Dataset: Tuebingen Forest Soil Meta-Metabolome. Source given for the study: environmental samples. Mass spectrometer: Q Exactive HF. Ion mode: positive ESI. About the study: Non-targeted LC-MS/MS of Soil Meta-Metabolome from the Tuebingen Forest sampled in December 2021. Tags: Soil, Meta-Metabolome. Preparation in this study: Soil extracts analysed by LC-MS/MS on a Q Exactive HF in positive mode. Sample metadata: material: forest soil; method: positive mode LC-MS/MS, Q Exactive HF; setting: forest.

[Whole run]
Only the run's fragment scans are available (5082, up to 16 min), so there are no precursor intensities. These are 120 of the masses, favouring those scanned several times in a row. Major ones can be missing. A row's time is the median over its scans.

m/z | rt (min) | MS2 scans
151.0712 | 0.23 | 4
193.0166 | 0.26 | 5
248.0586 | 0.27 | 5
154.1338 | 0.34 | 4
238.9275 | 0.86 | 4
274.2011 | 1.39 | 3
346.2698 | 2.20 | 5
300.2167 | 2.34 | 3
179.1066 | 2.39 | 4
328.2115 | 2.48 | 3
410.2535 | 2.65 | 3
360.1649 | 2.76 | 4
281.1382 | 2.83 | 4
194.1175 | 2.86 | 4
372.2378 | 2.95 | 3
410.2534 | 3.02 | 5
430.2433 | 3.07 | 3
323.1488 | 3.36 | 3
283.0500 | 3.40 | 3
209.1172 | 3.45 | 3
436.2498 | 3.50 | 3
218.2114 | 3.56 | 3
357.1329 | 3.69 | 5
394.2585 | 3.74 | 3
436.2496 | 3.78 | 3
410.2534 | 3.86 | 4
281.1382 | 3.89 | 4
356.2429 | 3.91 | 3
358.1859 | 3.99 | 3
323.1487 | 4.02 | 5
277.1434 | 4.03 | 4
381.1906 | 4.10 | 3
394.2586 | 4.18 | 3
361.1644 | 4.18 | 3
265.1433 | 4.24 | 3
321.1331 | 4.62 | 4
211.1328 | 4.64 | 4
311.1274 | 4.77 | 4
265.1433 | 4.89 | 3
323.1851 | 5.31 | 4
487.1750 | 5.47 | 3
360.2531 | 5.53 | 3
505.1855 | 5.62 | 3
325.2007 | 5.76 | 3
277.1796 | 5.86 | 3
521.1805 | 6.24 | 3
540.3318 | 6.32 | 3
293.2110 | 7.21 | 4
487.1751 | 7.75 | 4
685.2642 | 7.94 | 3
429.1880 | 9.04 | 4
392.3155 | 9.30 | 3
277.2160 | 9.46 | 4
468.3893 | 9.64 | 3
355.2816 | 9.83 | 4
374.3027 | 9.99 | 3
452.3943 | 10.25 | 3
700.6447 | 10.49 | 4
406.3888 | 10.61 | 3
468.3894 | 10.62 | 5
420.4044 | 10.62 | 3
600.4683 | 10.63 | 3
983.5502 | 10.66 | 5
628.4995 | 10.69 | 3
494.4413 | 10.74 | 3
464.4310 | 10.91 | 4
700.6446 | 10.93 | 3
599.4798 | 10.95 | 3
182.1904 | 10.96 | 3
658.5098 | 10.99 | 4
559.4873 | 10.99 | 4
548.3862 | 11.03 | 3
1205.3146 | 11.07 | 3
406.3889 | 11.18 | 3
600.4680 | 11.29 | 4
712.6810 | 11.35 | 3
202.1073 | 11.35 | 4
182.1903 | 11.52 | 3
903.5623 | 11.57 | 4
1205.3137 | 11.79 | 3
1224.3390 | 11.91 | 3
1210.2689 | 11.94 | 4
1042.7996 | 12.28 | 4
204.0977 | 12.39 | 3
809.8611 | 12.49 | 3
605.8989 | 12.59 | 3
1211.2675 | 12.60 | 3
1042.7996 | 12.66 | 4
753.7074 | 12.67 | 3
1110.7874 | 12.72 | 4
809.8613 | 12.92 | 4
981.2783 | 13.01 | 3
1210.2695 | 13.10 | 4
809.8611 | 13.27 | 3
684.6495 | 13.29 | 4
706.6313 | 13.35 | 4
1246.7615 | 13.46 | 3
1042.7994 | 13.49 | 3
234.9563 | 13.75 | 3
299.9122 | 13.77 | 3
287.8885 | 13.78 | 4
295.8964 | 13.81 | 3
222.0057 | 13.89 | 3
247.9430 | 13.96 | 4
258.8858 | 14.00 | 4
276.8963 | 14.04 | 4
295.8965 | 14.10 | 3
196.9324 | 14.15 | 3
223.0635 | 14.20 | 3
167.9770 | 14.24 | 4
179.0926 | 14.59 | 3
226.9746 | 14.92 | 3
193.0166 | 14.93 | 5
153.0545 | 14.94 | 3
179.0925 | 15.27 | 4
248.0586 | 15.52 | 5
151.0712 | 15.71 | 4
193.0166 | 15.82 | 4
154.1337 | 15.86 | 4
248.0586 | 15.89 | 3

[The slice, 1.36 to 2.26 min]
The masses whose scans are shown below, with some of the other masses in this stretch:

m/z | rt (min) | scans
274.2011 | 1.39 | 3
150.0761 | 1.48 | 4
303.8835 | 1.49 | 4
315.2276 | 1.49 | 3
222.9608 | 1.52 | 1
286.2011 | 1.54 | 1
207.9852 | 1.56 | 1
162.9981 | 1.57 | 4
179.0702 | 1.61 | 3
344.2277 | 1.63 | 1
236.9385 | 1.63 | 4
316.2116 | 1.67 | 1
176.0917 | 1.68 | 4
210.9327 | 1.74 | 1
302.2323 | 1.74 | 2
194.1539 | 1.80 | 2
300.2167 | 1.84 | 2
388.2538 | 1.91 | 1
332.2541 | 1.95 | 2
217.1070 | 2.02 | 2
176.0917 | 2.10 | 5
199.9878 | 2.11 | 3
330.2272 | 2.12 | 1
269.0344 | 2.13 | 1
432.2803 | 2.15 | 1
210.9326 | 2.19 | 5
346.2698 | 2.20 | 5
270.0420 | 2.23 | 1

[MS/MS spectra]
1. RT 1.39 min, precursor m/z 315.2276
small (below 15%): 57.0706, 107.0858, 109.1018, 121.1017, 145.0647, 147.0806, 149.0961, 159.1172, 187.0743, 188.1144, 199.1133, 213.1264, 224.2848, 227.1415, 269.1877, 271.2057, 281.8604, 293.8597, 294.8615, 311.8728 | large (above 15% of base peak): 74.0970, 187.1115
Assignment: Ion formula C16H31N2O4+; adduct and structure open. Another ion of the same compound would help confirm this.
Peak assignments: m/z 57.0706 C4H9+ | m/z 74.0970 C4H12N+ | m/z 107.0858 C8H11+ | m/z 145.0647 C10H9O+ | m/z 187.1115 C13H15O+

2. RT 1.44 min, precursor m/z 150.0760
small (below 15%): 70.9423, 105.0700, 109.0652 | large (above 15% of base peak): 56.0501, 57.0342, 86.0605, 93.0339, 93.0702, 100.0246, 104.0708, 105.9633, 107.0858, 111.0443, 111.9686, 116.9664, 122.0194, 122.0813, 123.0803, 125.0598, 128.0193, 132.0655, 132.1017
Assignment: C5H12NO4+; most likely C5H11NO4 as [M+H]+. No structure assigned. Some main peaks are unassigned, so the spectrum may be mixed.

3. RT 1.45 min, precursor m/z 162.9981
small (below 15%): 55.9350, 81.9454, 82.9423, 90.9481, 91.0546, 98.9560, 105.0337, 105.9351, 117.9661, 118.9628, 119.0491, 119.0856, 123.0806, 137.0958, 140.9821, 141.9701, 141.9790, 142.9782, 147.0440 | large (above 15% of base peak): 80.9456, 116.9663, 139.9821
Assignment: Likely inorganic or metal-containing ion.

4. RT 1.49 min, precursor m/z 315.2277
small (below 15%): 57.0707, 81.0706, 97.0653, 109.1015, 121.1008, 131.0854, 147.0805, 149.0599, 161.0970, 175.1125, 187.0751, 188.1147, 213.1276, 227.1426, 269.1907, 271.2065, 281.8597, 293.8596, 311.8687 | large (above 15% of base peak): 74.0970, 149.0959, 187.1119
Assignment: Ion formula C16H31N2O4+; adduct and structure open. Another ion of the same compound would help confirm this.
Peak assignments: m/z 57.0707 C4H9+ | m/z 74.0970 C4H12N+ | m/z 97.0653 C6H9O+ | m/z 109.1015 C8H13+ | m/z 149.0599 C9H9O2+ | m/z 161.0970 C11H13O+ | m/z 187.1119 C13H15O+

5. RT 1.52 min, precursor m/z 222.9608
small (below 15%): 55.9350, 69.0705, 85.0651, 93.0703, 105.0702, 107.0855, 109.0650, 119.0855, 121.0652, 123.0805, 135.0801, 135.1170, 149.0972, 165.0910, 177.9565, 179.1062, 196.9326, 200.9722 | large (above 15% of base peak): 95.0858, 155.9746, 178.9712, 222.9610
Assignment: Likely inorganic or metal-containing ion. This scan alone may not settle the call.

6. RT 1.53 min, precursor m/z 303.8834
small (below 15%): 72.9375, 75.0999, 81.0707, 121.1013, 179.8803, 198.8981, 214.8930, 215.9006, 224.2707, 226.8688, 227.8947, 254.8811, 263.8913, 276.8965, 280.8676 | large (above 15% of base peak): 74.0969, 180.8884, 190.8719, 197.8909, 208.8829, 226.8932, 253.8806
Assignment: Likely inorganic or metal-containing ion.

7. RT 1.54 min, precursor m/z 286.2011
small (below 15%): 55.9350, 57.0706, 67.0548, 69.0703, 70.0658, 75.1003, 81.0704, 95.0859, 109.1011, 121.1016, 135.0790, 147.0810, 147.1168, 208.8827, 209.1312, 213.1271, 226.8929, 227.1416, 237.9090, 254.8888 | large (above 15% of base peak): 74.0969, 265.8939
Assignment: Ion formula C15H28NO4+; adduct and structure open.
Peak assignments: m/z 57.0706 C4H9+ | m/z 67.0548 C5H7+ | m/z 69.0703 C5H9+ | m/z 70.0658 C4H8N+ | m/z 74.0969 C4H12N+ | m/z 81.0704 C6H9+ | m/z 95.0859 C7H11+ | m/z 109.1011 C8H13+

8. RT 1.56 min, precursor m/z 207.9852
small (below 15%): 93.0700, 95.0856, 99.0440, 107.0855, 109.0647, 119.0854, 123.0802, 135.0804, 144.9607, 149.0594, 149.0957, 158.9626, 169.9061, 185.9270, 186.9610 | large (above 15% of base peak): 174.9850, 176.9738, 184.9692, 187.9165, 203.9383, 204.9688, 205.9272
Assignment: Formula: undetermined. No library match.

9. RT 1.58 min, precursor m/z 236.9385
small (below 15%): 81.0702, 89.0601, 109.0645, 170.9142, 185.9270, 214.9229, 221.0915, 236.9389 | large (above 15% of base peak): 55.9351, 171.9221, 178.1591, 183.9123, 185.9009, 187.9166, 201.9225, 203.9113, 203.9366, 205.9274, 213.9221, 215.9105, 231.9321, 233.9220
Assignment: Likely inorganic or metal-containing ion.

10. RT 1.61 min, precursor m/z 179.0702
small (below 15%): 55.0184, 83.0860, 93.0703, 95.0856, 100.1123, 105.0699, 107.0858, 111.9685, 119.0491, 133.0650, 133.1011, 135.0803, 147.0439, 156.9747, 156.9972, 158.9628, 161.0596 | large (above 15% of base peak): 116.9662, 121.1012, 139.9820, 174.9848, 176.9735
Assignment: C10H11O3+; most likely C10H10O3 as [M+H]+. No structure assigned. Some main peaks are unassigned, so the spectrum may be mixed.

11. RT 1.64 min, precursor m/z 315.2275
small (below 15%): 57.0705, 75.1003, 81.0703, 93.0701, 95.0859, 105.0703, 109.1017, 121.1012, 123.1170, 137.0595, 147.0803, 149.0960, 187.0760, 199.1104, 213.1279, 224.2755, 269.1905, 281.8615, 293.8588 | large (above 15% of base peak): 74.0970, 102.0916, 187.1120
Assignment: Tentative composition C16H31N2O4+. Another ion of the same compound would help confirm this.
Peak assignments: m/z 57.0705 C4H9+ | m/z 74.0970 C4H12N+ | m/z 81.0703 C6H9+ | m/z 95.0859 C7H11+ | m/z 102.0916 C5H12NO+ | m/z 109.1017 C8H13+ | m/z 123.1170 C9H15+ | m/z 137.0595 C8H9O2+ | m/z 187.1120 C13H15O+

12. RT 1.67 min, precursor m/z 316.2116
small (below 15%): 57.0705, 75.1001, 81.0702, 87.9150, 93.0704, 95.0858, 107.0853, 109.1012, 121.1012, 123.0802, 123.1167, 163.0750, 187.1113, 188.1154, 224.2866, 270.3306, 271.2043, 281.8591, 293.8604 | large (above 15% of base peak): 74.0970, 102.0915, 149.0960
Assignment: Ion formula C16H30NO5+; adduct and structure open.
Peak assignments: m/z 57.0705 C4H9+ | m/z 74.0970 C4H12N+ | m/z 81.0702 C6H9+ | m/z 93.0704 C7H9+ | m/z 95.0858 C7H11+ | m/z 102.0915 C5H12NO+ | m/z 107.0853 C8H11+ | m/z 109.1012 C8H13+ | m/z 123.0802 C8H11O+ | m/z 123.1167 C9H15+ | m/z 163.0750 C10H11O2+ | m/z 187.1113 C13H15O+

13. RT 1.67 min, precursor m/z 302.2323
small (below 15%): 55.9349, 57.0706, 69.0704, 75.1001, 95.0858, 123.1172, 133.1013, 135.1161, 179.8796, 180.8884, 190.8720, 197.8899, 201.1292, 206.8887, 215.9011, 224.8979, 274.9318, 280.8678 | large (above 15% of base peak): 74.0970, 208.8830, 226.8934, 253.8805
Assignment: Ion formula C16H32NO4+; adduct and structure open.
Peak assignments: m/z 57.0706 C4H9+ | m/z 74.0970 C4H12N+

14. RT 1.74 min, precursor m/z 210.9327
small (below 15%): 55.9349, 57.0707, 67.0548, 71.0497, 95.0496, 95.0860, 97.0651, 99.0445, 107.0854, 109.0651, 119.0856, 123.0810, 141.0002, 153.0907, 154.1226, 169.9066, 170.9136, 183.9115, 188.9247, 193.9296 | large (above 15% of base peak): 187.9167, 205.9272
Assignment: Reads as iron adduct ion (FeC3H6NO4Cl+).

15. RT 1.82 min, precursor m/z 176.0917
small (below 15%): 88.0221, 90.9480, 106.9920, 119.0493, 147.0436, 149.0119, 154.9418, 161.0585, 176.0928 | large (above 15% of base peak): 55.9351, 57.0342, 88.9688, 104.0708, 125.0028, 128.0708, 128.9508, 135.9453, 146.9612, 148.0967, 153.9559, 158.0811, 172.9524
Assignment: Tentative composition C7H14NO4+. Some main peaks are unassigned, so the spectrum may be mixed.

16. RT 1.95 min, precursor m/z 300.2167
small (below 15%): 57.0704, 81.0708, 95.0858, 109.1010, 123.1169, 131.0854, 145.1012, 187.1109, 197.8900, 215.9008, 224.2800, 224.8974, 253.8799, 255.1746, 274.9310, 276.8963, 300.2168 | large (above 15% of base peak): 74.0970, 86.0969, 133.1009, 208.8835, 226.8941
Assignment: Ion formula C16H30NO4+; adduct and structure open.
Peak assignments: m/z 57.0704 C4H9+ | m/z 81.0708 C6H9+ | m/z 95.0858 C7H11+ | m/z 109.1010 C8H13+ | m/z 123.1169 C9H15+ | m/z 300.2168 C16H30NO4+ precursor

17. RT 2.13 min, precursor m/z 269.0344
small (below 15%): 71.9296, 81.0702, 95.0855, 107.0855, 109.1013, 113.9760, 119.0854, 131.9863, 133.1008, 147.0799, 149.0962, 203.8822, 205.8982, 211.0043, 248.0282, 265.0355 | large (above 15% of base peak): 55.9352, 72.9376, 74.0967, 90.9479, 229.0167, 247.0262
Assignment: Reads as iron adduct ion (FeC10H15NO4+).

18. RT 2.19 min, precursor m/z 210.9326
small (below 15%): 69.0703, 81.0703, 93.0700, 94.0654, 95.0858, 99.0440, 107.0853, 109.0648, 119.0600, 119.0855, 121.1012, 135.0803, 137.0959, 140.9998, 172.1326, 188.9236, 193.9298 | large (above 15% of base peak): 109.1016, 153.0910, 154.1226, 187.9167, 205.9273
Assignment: Reads as iron adduct ion (FeC3H6NO4Cl+). This scan alone may not settle the call.

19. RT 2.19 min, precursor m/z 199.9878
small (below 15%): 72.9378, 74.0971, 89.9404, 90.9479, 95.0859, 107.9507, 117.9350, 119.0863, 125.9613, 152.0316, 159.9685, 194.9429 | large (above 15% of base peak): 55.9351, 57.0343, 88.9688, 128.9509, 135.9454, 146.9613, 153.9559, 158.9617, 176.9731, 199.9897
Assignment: Likely inorganic or metal-containing ion.

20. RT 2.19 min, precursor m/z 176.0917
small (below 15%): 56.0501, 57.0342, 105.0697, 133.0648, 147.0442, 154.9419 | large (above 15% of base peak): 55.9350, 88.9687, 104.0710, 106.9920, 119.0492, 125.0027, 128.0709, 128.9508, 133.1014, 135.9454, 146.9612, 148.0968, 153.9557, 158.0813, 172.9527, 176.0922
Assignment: Tentative composition C7H14NO4+. Some main peaks are unassigned, so the spectrum may be mixed.

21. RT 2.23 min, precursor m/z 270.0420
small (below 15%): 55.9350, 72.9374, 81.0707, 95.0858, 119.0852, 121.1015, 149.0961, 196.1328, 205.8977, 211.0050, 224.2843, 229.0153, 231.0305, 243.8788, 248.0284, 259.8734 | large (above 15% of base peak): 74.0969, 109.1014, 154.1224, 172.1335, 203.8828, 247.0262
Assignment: Low-mass fragments fit 95.0858 C7H11+. Formula: undetermined. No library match.

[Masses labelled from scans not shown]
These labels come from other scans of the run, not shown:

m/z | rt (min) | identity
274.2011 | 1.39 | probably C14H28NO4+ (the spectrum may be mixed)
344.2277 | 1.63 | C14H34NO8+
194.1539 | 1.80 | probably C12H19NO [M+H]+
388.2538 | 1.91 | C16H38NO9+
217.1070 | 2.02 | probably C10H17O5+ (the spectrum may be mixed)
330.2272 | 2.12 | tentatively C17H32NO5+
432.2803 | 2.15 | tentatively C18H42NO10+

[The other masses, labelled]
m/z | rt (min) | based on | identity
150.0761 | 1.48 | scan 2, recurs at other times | probably C5H11NO4 [M+H]+ (the spectrum may be mixed) (perhaps background, or a peak's tail)
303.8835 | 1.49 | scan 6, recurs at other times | probably an inorganic or metal-containing ion (perhaps background, or a peak's tail)
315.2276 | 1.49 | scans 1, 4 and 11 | probably C16H31N2O4+
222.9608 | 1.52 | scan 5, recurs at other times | probably an inorganic or metal-containing ion (perhaps background, or a peak's tail)
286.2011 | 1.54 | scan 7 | C15H28NO4+
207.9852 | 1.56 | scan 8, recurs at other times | unlabelled (perhaps background, or a peak's tail)
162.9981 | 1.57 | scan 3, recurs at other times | probably an inorganic or metal-containing ion (perhaps background, or a peak's tail)
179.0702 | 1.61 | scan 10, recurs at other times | probably C10H10O3 [M+H]+ (the spectrum may be mixed) (perhaps background, or a peak's tail)
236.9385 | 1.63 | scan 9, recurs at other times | probably an inorganic or metal-containing ion (perhaps background, or a peak's tail)
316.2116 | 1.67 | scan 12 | C16H30NO5+
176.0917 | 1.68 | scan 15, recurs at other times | tentatively C7H14NO4+ (the spectrum may be mixed) (perhaps background, or a peak's tail)
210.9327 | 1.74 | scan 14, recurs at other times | probably an iron adduct ion (perhaps background, or a peak's tail)
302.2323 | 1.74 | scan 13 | C16H32NO4+
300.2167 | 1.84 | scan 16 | C16H30NO4+
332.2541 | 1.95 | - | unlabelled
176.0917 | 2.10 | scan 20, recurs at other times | tentatively C7H14NO4+ (the spectrum may be mixed) (perhaps background, or a peak's tail)
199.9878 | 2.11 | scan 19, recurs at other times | probably an inorganic or metal-containing ion (perhaps background, or a peak's tail)
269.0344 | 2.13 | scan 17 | probably an iron adduct ion
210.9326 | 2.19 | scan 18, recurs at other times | probably an iron adduct ion (perhaps background, or a peak's tail)
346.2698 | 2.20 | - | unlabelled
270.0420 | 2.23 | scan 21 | unlabelled